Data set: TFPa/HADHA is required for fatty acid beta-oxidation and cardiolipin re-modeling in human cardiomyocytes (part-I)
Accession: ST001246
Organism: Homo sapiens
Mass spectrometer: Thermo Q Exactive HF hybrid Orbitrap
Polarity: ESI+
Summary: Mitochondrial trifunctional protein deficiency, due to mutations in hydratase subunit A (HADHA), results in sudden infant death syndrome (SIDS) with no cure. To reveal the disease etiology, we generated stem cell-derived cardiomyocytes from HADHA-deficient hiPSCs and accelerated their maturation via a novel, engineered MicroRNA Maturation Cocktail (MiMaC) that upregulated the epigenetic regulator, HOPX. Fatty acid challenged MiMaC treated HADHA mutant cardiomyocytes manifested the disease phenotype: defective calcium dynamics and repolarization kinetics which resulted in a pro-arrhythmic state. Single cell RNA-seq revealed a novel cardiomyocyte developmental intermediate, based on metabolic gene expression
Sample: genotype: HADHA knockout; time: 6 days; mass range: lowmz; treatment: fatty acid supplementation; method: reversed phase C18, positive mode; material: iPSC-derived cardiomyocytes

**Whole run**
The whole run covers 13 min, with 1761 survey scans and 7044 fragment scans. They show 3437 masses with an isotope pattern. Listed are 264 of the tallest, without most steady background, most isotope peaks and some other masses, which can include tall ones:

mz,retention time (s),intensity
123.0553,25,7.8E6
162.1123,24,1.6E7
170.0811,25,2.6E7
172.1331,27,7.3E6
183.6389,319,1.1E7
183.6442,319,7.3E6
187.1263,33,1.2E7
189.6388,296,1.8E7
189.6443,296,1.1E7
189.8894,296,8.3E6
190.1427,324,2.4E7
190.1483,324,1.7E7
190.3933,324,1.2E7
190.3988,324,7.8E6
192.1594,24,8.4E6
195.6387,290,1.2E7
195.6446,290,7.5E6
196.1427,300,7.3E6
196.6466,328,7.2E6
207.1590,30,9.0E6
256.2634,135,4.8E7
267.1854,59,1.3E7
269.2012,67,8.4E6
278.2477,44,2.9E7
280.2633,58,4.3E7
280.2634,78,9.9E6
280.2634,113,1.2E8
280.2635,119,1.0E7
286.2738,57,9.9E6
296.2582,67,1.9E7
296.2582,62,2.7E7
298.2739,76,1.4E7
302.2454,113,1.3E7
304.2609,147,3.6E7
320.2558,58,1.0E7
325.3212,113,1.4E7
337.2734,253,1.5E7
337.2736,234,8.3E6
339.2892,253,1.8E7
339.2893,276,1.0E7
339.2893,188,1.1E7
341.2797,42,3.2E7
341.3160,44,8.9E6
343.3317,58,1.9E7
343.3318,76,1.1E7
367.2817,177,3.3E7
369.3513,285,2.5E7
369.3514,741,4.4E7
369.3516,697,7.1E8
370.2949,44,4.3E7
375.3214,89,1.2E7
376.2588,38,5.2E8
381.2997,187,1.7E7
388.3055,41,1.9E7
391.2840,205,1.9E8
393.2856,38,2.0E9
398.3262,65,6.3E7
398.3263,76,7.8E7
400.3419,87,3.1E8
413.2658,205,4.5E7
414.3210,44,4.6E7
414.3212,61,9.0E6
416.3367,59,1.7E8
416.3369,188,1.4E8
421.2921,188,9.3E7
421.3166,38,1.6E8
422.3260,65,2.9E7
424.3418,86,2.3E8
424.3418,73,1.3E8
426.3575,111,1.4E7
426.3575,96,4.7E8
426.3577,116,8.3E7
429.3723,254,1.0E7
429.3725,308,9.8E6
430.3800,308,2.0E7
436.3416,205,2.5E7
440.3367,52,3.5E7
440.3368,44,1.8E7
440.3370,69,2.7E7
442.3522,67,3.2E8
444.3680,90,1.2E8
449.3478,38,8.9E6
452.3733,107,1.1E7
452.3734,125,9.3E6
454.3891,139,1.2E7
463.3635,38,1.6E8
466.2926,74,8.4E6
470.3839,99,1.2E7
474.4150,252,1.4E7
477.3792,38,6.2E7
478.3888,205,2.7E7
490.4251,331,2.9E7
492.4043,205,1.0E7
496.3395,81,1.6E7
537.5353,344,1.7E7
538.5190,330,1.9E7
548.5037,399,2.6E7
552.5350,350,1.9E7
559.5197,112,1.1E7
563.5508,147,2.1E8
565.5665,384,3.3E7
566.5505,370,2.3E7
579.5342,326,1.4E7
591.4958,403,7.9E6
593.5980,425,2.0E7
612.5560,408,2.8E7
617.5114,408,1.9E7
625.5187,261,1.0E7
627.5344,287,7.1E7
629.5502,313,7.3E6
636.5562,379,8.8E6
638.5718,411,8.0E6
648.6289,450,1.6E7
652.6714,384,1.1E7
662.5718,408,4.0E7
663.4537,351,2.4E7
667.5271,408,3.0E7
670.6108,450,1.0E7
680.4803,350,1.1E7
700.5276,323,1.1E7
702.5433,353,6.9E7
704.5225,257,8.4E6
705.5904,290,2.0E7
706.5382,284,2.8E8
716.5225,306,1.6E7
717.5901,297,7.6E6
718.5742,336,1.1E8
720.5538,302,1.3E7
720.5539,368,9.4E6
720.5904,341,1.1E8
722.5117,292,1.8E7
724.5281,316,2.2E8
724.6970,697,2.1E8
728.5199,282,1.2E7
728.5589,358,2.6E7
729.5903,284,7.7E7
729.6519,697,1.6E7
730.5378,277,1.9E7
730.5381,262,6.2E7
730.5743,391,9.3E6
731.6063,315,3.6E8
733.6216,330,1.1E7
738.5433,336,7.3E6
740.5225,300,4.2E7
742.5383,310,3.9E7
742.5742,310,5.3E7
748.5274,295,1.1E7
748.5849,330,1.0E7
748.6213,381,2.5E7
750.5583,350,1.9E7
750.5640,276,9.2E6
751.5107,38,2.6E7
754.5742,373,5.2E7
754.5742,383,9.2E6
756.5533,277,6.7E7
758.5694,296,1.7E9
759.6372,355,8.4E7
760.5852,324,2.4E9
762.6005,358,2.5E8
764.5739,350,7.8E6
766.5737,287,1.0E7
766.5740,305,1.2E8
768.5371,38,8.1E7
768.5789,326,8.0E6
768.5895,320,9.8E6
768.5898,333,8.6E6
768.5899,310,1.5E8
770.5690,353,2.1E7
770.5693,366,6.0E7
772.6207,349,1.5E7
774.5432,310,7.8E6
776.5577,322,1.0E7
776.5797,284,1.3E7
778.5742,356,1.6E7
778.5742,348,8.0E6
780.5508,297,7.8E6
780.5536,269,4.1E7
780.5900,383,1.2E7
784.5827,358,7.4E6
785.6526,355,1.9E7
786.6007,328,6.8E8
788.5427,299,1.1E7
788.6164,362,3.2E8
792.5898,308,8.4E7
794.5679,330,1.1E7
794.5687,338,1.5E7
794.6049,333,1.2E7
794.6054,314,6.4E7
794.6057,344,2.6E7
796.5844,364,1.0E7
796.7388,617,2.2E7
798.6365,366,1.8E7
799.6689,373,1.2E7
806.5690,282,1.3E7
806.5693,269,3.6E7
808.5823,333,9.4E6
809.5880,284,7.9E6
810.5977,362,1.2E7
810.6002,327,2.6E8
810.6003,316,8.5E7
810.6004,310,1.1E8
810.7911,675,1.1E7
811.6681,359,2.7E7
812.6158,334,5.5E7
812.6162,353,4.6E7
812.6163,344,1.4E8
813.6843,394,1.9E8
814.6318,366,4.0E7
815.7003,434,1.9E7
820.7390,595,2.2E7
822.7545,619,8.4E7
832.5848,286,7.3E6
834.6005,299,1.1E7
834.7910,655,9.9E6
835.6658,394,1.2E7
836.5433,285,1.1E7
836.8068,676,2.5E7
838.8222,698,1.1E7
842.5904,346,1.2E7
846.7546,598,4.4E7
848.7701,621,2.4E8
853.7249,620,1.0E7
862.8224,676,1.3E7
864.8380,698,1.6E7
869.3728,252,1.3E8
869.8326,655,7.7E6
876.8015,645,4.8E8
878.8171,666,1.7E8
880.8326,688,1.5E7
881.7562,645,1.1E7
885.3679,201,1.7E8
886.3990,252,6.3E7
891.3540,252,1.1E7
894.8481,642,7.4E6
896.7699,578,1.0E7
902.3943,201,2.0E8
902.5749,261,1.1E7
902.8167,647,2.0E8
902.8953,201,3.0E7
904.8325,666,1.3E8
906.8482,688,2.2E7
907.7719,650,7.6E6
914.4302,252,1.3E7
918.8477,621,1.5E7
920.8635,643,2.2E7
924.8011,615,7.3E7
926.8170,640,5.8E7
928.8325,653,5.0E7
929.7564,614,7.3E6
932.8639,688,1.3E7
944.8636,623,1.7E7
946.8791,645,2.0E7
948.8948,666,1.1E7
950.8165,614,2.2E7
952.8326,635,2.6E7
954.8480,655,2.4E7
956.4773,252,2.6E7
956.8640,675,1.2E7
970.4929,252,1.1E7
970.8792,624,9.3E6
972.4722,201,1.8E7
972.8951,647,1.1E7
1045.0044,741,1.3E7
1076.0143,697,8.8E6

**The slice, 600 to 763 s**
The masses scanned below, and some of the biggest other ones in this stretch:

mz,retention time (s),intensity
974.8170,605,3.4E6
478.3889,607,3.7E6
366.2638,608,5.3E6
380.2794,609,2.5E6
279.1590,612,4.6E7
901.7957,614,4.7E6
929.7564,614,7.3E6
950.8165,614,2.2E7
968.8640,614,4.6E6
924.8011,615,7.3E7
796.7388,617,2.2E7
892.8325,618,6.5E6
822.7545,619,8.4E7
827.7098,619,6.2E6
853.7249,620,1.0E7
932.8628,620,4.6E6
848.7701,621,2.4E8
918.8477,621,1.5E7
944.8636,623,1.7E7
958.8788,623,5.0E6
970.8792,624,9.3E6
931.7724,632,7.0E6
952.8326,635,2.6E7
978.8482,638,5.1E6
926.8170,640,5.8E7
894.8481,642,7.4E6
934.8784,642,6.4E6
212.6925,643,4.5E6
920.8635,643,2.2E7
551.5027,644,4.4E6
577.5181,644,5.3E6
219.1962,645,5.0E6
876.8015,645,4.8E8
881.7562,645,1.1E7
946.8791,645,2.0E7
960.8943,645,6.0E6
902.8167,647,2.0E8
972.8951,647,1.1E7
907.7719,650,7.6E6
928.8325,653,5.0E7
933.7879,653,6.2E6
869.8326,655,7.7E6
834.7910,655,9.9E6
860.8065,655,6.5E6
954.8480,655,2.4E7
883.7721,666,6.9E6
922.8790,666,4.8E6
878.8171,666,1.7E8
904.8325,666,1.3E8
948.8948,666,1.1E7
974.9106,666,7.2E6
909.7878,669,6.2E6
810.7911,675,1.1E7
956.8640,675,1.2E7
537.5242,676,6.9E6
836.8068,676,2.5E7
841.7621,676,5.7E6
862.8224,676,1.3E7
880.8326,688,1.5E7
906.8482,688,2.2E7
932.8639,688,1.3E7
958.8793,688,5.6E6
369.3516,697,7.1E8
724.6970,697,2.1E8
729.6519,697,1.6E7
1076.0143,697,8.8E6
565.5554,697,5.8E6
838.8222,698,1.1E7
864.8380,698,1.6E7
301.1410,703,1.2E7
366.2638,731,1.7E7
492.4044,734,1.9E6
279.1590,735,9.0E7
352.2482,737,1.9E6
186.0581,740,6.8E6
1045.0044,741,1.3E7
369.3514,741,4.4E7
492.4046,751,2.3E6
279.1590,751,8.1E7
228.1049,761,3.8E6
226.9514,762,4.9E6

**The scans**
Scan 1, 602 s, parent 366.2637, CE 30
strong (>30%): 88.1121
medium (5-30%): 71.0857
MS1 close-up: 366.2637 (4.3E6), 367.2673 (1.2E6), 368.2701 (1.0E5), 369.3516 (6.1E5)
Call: Tentative composition C21H36NO4+.
Annotated peaks:
  88.1121 = C5H14N+
  71.0857 = C5H11+

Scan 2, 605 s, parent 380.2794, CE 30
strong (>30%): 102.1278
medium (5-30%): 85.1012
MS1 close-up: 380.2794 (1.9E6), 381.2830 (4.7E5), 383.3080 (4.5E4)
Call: Tentative composition C22H38NO4+.
Annotated peaks:
  102.1278 = C6H16N+
  85.1012 = C6H13+

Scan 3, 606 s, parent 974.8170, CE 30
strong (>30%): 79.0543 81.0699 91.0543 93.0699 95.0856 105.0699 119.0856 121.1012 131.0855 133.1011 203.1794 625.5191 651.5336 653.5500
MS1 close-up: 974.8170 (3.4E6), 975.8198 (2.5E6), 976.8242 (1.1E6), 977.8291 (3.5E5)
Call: Lipid: TG 60:9 (C63H104O6, [M+NH4]+).
Annotated peaks:
  653.5500 = C43H73O4+
  651.5336 = C43H71O4+
  625.5191 = C41H69O4+
  203.1794 = C15H23+
  133.1011 = C10H13+
  131.0855 = C10H11+
  121.1012 = C9H13+
  119.0856 = C9H11+
  105.0699 = C8H9+
  95.0856 = C7H11+
  93.0699 = C7H9+
  91.0543 = C7H7+
  81.0699 = C6H9+
  79.0543 = C6H7+

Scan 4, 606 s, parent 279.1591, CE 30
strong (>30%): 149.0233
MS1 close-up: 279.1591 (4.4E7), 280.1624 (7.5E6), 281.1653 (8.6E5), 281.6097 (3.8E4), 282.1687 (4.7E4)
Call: Tentatively Dibutyl phthalate, CCCCOC(=O)c1ccccc1C(=O)OCCCC or a related isomer (C16H22O4, [M+H]+). Likely class: Benzene and substituted derivatives.
Candidates for C16H22O4 [M+H]+, with the chance of each:
  Dibutyl phthalate, CCCCOC(=O)c1ccccc1C(=O)OCCCC 44%
  Diisobutyl phthalate, CC(C)COC(=O)c1ccccc1C(=O)OCC(C)C 5%
  Octyl hydrogen phthalate, CCCCCCCCOC(=O)c1ccccc1C(=O)O 5%
  none of these 46%
Annotated peaks:
  149.0233 = C8H5O3+

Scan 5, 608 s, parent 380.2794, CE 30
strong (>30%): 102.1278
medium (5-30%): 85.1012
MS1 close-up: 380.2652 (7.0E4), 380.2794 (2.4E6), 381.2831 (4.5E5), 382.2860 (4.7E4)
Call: Tentative composition C22H38NO4+.
Annotated peaks:
  102.1278 = C6H16N+
  85.1012 = C6H13+

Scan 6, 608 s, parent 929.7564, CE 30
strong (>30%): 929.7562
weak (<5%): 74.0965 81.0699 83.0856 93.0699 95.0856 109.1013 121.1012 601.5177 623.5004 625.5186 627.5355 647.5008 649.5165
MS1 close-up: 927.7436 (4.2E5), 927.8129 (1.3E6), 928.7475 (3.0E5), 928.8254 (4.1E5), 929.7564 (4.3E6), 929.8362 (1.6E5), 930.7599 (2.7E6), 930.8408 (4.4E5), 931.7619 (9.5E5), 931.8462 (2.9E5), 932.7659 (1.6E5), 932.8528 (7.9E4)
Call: Tentative composition C59H102NaO6+.
Annotated peaks:
  929.7562 = C59H102NaO6+ (precursor)
  649.5165 = C41H70NaO4+
  647.5008 = C41H68NaO4+
  627.5355 = C41H71O4+
  625.5186 = C41H69O4+
  623.5004 = C39H68NaO4+
  121.1012 = C9H13+
  109.1013 = C8H13+
  95.0856 = C7H11+
  93.0699 = C7H9+
  83.0856 = C6H11+
  81.0699 = C6H9+

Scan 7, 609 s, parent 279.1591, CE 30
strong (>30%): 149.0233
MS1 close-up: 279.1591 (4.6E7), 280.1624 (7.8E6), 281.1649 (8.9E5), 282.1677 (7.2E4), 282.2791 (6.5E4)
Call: Tentatively Dibutyl phthalate, CCCCOC(=O)c1ccccc1C(=O)OCCCC or a related isomer (C16H22O4, [M+H]+). Likely class: Benzene and substituted derivatives.
Candidates for C16H22O4 [M+H]+, with the chance of each:
  Dibutyl phthalate, CCCCOC(=O)c1ccccc1C(=O)OCCCC 44%
  Octyl hydrogen phthalate, CCCCCCCCOC(=O)c1ccccc1C(=O)O 5%
  Diisobutyl phthalate, CC(C)COC(=O)c1ccccc1C(=O)OCC(C)C 5%
  none of these 46%
Annotated peaks:
  149.0233 = C8H5O3+

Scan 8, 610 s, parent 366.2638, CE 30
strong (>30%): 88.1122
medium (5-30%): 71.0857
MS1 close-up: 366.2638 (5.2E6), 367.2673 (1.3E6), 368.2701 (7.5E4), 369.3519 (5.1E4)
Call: Tentative composition C21H36NO4+.
Annotated peaks:
  88.1122 = C5H14N+
  71.0857 = C5H11+

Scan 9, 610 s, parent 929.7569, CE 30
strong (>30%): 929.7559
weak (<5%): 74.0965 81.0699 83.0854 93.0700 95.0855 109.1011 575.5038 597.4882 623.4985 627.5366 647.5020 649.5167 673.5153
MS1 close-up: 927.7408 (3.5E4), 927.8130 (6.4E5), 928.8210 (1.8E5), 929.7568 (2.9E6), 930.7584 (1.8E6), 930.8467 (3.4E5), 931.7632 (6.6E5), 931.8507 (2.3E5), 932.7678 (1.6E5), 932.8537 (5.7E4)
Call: Tentative composition C59H102NaO6+.
Annotated peaks:
  929.7559 = C59H102NaO6+ (precursor)
  673.5153 = C43H70NaO4+
  649.5167 = C41H70NaO4+
  597.4882 = C39H65O4+
  575.5038 = C37H67O4+
  109.1011 = C8H13+
  95.0855 = C7H11+
  93.0700 = C7H9+
  83.0854 = C6H11+
  81.0699 = C6H9+

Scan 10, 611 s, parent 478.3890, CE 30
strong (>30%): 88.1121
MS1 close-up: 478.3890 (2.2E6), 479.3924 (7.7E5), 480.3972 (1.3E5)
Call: Tentative composition C29H52NO4+.
Annotated peaks:
  88.1121 = C5H14N+

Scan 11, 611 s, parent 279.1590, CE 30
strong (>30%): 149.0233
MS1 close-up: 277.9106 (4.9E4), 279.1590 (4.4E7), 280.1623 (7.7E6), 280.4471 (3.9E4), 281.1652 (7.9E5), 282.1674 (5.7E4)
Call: Tentatively Dibutyl phthalate, CCCCOC(=O)c1ccccc1C(=O)OCCCC or a related isomer (C16H22O4, [M+H]+). Likely class: Benzene and substituted derivatives.
Candidates for C16H22O4 [M+H]+, with the chance of each:
  Dibutyl phthalate, CCCCOC(=O)c1ccccc1C(=O)OCCCC 44%
  Diisobutyl phthalate, CC(C)COC(=O)c1ccccc1C(=O)OCC(C)C 5%
  Octyl hydrogen phthalate, CCCCCCCCOC(=O)c1ccccc1C(=O)O 5%
  MEHP, CCCCC(CC)COC(=O)c1ccccc1C(=O)O 3%
  none of these 43%
Annotated peaks:
  149.0233 = C8H5O3+

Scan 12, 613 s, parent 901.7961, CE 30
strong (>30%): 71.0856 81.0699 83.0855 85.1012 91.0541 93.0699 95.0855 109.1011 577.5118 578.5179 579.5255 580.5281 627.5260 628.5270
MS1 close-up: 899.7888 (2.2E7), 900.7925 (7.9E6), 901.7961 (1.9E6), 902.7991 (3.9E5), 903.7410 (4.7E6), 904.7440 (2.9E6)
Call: Small ions: 109.1011 C8H13+, 95.0855 C7H11+, 93.0699 C7H9+, 91.0541 C7H7+, 85.1012 C6H13+, 83.0855 C6H11+, 81.0699 C6H9+, 71.0856 C5H11+. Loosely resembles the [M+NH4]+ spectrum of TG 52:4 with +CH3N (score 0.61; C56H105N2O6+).

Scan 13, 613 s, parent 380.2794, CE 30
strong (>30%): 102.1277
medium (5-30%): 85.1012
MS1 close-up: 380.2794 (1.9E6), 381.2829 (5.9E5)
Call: Tentative composition C22H38NO4+.
Annotated peaks:
  102.1277 = C6H16N+
  85.1012 = C6H13+

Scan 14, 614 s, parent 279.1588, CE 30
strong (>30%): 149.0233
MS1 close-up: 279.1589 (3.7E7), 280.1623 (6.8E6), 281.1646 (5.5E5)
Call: Tentatively Dibutyl phthalate, CCCCOC(=O)c1ccccc1C(=O)OCCCC or a related isomer (C16H22O4, [M+H]+). Likely class: Benzene and substituted derivatives.
Candidates for C16H22O4 [M+H]+, with the chance of each:
  Dibutyl phthalate, CCCCOC(=O)c1ccccc1C(=O)OCCCC 44%
  Diisobutyl phthalate, CC(C)COC(=O)c1ccccc1C(=O)OCC(C)C 7%
  Octyl hydrogen phthalate, CCCCCCCCOC(=O)c1ccccc1C(=O)O 6%
  none of these 43%
Annotated peaks:
  149.0233 = C8H5O3+

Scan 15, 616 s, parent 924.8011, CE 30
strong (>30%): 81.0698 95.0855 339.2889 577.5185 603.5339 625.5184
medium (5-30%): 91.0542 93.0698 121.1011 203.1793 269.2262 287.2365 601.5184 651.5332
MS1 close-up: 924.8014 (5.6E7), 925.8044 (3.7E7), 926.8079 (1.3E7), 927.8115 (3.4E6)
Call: [M+NH4]+ of TG 56:6, C59H102O6 (rule-based lipid annotation).
Annotated peaks:
  651.5332 = C43H71O4+
  625.5184 = C41H69O4+
  603.5339 = C39H71O4+
  601.5184 = C39H69O4+
  577.5185 = C37H69O4+
  339.2889 = C21H39O3+
  287.2365 = C20H31O+
  269.2262 = C20H29+
  203.1793 = C15H23+
  121.1011 = C9H13+
  95.0855 = C7H11+
  93.0698 = C7H9+
  91.0542 = C7H7+
  81.0698 = C6H9+

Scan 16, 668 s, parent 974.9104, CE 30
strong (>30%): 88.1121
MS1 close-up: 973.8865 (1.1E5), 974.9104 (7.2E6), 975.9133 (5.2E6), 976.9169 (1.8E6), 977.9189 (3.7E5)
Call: Tentative composition C62H120NO6+.

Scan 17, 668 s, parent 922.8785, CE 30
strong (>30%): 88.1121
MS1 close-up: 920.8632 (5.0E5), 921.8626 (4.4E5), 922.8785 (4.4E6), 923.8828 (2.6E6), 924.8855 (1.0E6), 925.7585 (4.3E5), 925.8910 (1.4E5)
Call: Tentative composition C58H116NO6+.

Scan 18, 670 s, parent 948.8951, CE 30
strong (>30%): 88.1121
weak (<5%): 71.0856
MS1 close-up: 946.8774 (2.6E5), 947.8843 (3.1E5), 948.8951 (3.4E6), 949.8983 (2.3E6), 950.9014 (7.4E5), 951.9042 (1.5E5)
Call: Tentative composition C60H118NO6+.

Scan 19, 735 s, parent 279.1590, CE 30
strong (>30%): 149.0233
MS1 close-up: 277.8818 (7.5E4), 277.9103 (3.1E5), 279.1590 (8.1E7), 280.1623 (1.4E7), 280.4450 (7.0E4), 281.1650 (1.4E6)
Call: Tentatively Dibutyl phthalate, CCCCOC(=O)c1ccccc1C(=O)OCCCC or a related isomer (C16H22O4, [M+H]+). Likely class: Benzene and substituted derivatives.
Candidates for C16H22O4 [M+H]+, with the chance of each:
  Dibutyl phthalate, CCCCOC(=O)c1ccccc1C(=O)OCCCC 44%
  Diisobutyl phthalate, CC(C)COC(=O)c1ccccc1C(=O)OCC(C)C 5%
  Octyl hydrogen phthalate, CCCCCCCCOC(=O)c1ccccc1C(=O)O 5%
  none of these 46%
Annotated peaks:
  149.0233 = C8H5O3+

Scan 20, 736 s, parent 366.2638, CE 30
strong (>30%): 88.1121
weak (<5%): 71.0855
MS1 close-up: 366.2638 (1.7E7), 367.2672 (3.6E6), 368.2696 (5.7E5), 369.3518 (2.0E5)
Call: Tentative composition C21H36NO4+.
Annotated peaks:
  88.1121 = C5H14N+
  71.0855 = C5H11+

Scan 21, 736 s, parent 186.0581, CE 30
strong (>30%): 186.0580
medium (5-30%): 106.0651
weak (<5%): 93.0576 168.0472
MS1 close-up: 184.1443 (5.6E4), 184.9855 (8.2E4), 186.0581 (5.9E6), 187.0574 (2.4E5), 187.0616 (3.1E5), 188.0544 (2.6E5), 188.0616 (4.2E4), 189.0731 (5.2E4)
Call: Tentative composition C8H12NO2S+. The call may need more than this one scan.
Annotated peaks:
  186.0580 = C8H12NO2S+ (precursor)
  168.0472 = C8H10NOS+ (H2O lost)
  106.0651 = C7H8N+ (CH4O2S lost)
  93.0576 = C6H7N+•

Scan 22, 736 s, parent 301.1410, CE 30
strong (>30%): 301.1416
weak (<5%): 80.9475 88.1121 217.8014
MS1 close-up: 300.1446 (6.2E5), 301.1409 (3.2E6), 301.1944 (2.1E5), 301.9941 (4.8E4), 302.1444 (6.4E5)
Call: Composition C16H22NaO4+; not identified further. Another ion of the same compound would help confirm this.

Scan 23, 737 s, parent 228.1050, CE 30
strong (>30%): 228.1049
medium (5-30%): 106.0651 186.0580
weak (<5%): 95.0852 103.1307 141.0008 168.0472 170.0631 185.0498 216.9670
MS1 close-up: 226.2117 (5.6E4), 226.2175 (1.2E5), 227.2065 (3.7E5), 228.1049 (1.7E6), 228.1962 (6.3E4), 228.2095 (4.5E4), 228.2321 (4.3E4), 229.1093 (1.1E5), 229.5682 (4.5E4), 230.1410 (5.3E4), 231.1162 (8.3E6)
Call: Precursor loses C3H6 to 186.0580. Ranked ion formulas (unconfirmed): C11H18NO2S+ 0.75. The first would be C11H17NO2S as [M+H]+. Assuming C11H18NO2S+: assigned product ions: 186.0580 C8H12NO2S+, 170.0631 C8H12NOS+, 168.0472 C8H10NOS+, 141.0008 C6H5O2S+, 106.0651 C7H8N+, 95.0852 C7H11+.

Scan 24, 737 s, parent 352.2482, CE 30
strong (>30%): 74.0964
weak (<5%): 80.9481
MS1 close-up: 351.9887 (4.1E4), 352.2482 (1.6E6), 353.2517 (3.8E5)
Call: Tentative composition C20H34NO4+.
Annotated peaks:
  74.0964 = C4H12N+

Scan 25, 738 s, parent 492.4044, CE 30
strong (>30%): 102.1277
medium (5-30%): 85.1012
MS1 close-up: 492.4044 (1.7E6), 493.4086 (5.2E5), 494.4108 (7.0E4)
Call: Tentative composition C30H54NO4+.
Annotated peaks:
  102.1277 = C6H16N+
  85.1012 = C6H13+

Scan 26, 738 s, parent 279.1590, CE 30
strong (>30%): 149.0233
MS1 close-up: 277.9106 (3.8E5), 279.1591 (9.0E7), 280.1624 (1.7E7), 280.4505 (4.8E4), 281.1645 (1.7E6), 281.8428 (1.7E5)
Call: C16H23O4+; most likely C16H22O4 as [M+H]+. No structure assigned. Likely class: Benzene and substituted derivatives.
Candidates for C16H22O4 [M+H]+, with the chance of each:
  Dibutyl phthalate, CCCCOC(=O)c1ccccc1C(=O)OCCCC 44%
  Diisobutyl phthalate, CC(C)COC(=O)c1ccccc1C(=O)OCC(C)C 10%
  Octyl hydrogen phthalate, CCCCCCCCOC(=O)c1ccccc1C(=O)O 7%
  none of these 39%
Annotated peaks:
  149.0233 = C8H5O3+

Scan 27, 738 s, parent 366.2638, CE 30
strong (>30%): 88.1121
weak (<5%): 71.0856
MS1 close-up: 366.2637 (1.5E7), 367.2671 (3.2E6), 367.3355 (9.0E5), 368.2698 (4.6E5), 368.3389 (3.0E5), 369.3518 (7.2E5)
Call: Tentative composition C21H36NO4+.
Annotated peaks:
  88.1121 = C5H14N+
  71.0856 = C5H11+

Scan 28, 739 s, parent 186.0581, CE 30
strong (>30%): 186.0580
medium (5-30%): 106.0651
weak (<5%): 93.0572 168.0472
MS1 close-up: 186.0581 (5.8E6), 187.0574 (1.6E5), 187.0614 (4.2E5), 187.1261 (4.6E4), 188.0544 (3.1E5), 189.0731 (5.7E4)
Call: Tentative composition C8H12NO2S+. The call may need more than this one scan.
Annotated peaks:
  186.0580 = C8H12NO2S+ (precursor)
  168.0472 = C8H10NOS+ (H2O lost)
  106.0651 = C7H8N+ (CH4O2S lost)
  93.0572 = C6H7N+•

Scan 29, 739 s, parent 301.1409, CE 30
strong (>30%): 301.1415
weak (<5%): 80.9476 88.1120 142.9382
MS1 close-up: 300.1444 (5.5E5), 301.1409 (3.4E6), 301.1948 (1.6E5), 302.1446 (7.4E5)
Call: Composition C16H22NaO4+; not identified further. Another ion of the same compound would help confirm this.

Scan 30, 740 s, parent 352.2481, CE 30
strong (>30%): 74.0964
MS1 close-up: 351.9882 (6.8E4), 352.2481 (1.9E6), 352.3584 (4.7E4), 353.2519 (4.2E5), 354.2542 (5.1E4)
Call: Tentative composition C20H34NO4+.
Annotated peaks:
  74.0964 = C4H12N+

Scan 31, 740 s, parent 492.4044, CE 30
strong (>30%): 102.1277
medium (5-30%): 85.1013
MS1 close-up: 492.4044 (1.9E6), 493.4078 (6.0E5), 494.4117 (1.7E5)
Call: Tentative composition C30H54NO4+.
Annotated peaks:
  102.1277 = C6H16N+
  85.1013 = C6H13+

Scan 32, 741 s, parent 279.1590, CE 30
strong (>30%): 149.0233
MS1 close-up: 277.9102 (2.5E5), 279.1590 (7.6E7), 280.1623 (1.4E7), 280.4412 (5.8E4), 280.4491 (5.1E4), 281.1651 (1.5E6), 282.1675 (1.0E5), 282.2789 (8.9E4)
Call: Tentatively Dibutyl phthalate, CCCCOC(=O)c1ccccc1C(=O)OCCCC or a related isomer (C16H22O4, [M+H]+). Likely class: Benzene and substituted derivatives.
Candidates for C16H22O4 [M+H]+, with the chance of each:
  Dibutyl phthalate, CCCCOC(=O)c1ccccc1C(=O)OCCCC 44%
  Diisobutyl phthalate, CC(C)COC(=O)c1ccccc1C(=O)OCC(C)C 5%
  Octyl hydrogen phthalate, CCCCCCCCOC(=O)c1ccccc1C(=O)O 5%
  none of these 46%
Annotated peaks:
  149.0233 = C8H5O3+

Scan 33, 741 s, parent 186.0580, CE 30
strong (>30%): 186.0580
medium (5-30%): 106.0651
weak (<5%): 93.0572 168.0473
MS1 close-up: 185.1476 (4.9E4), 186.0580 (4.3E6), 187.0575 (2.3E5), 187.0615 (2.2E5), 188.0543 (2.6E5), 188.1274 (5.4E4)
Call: Tentative composition C8H12NO2S+. The call may need more than this one scan.
Annotated peaks:
  186.0580 = C8H12NO2S+ (precursor)
  168.0473 = C8H10NOS+ (H2O lost)
  106.0651 = C7H8N+ (CH4O2S lost)
  93.0572 = C6H7N+•

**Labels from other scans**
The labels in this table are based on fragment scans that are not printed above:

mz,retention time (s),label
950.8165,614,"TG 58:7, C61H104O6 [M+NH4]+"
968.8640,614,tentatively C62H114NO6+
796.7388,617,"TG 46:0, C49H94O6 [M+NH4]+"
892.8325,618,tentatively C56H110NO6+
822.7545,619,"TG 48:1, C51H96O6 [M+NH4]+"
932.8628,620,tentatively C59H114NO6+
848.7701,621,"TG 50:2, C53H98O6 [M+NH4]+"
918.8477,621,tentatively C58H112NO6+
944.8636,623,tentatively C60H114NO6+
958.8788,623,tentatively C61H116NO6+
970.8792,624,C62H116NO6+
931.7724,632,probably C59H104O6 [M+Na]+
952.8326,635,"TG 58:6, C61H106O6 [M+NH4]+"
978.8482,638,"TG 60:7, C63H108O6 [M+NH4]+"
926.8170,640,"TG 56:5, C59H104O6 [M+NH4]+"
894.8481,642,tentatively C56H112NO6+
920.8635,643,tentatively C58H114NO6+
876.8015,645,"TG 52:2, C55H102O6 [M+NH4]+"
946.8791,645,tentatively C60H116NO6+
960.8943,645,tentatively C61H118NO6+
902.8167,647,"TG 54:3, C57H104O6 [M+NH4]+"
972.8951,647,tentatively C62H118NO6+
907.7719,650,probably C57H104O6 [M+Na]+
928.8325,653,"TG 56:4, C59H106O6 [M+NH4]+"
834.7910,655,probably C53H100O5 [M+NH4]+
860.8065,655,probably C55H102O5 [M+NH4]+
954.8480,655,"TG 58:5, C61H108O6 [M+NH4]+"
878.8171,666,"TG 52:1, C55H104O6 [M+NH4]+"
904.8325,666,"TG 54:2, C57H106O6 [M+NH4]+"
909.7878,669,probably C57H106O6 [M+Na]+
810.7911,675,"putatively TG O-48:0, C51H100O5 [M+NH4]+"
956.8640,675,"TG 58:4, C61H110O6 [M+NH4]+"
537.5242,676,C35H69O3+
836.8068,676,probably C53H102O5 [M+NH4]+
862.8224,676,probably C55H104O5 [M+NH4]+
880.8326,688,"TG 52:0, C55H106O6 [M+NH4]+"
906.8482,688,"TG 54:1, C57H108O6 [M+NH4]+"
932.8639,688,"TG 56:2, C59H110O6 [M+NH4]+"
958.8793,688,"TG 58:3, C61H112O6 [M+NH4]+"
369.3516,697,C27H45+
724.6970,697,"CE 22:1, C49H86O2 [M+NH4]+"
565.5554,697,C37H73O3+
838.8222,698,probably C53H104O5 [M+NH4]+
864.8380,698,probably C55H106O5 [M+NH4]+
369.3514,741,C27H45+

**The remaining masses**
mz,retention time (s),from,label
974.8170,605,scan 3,"TG 60:9, C63H104O6 [M+NH4]+"
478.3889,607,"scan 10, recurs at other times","tentatively C29H52NO4+ (perhaps background, or a peak's tail)"
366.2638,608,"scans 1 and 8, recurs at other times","tentatively C21H36NO4+ (perhaps background, or a peak's tail)"
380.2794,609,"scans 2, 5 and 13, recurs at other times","tentatively C22H38NO4+ (perhaps background, or a peak's tail)"
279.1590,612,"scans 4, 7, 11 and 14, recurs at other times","tentatively Dibutyl phthalate or an isomer, C16H22O4 [M+H]+, usually a lab contaminant (perhaps background, or a peak's tail)"
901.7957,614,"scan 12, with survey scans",probably an isotope peak of 898.7857
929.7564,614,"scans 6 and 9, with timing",probably [M+Na]+ of the molecule that gives 924.8011 (TG 56:6)
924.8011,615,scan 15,"TG 56:6, C59H102O6 [M+NH4]+"
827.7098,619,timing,probably [M+Na]+ of the molecule that gives 822.7545 (TG 48:1)
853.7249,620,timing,probably [M+Na]+ of the molecule that gives 848.7701 (TG 50:2)
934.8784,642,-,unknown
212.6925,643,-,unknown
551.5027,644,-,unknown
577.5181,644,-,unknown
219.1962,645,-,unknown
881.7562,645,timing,probably [M+Na]+ of the molecule that gives 876.8015 (TG 52:2)
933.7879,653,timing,probably [M+Na]+ of the molecule that gives 928.8325 (TG 56:4)
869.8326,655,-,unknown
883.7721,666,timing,probably [M+Na]+ of the molecule that gives 878.8171 (TG 52:1)
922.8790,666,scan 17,tentatively C58H116NO6+
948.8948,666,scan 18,tentatively C60H118NO6+
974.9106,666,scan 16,tentatively C62H120NO6+
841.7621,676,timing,probably [M+Na]+ of the molecule that gives 836.8068 (C53H102O5)
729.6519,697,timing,probably [M+Na]+ of the molecule that gives 724.6970 (CE 22:1)
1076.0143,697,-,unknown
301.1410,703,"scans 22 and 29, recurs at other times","probably C16H22NaO4+ (perhaps background, or a peak's tail)"
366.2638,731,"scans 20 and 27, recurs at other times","tentatively C21H36NO4+ (perhaps background, or a peak's tail)"
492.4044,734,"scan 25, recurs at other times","tentatively C30H54NO4+ (perhaps background, or a peak's tail)"
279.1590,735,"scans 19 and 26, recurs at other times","tentatively Dibutyl phthalate or an isomer, C16H22O4 [M+H]+, usually a lab contaminant (perhaps background, or a peak's tail)"
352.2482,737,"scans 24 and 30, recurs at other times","tentatively C20H34NO4+ (perhaps background, or a peak's tail)"
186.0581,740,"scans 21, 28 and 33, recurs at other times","tentatively C8H12NO2S+ (perhaps background, or a peak's tail)"
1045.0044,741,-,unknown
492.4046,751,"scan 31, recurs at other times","tentatively C30H54NO4+ (perhaps background, or a peak's tail)"
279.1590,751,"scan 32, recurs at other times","tentatively Dibutyl phthalate or an isomer, C16H22O4 [M+H]+, usually a lab contaminant (perhaps background, or a peak's tail)"
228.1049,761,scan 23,unknown
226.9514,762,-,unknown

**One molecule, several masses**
- At 615 s, 2 masses probably come from one molecule, TG 56:6 (C59H102O6): 924.8011 [M+NH4]+ and 929.7564 [M+Na]+.
- At 619 s, 2 masses probably come from one molecule, TG 48:1 (C51H96O6): 822.7545 [M+NH4]+ and 827.7098 [M+Na]+.
- At 621 s, 2 masses probably come from one molecule, TG 50:2 (C53H98O6): 848.7701 [M+NH4]+ and 853.7249 [M+Na]+.
- At 645 s, 2 masses probably come from one molecule, TG 52:2 (C55H102O6): 876.8015 [M+NH4]+ and 881.7562 [M+Na]+.
- At 653 s, 2 masses probably come from one molecule, TG 56:4 (C59H106O6): 928.8325 [M+NH4]+ and 933.7879 [M+Na]+.
- At 666 s, 2 masses probably come from one molecule, TG 52:1 (C55H104O6): 878.8171 [M+NH4]+ and 883.7721 [M+Na]+.
- At 676 s, 2 masses probably come from one molecule, C53H102O5: 836.8068 [M+NH4]+ and 841.7621 [M+Na]+.
- At 697 s, 2 masses probably come from one molecule, CE 22:1 (C49H86O2): 724.6970 [M+NH4]+ and 729.6519 [M+Na]+.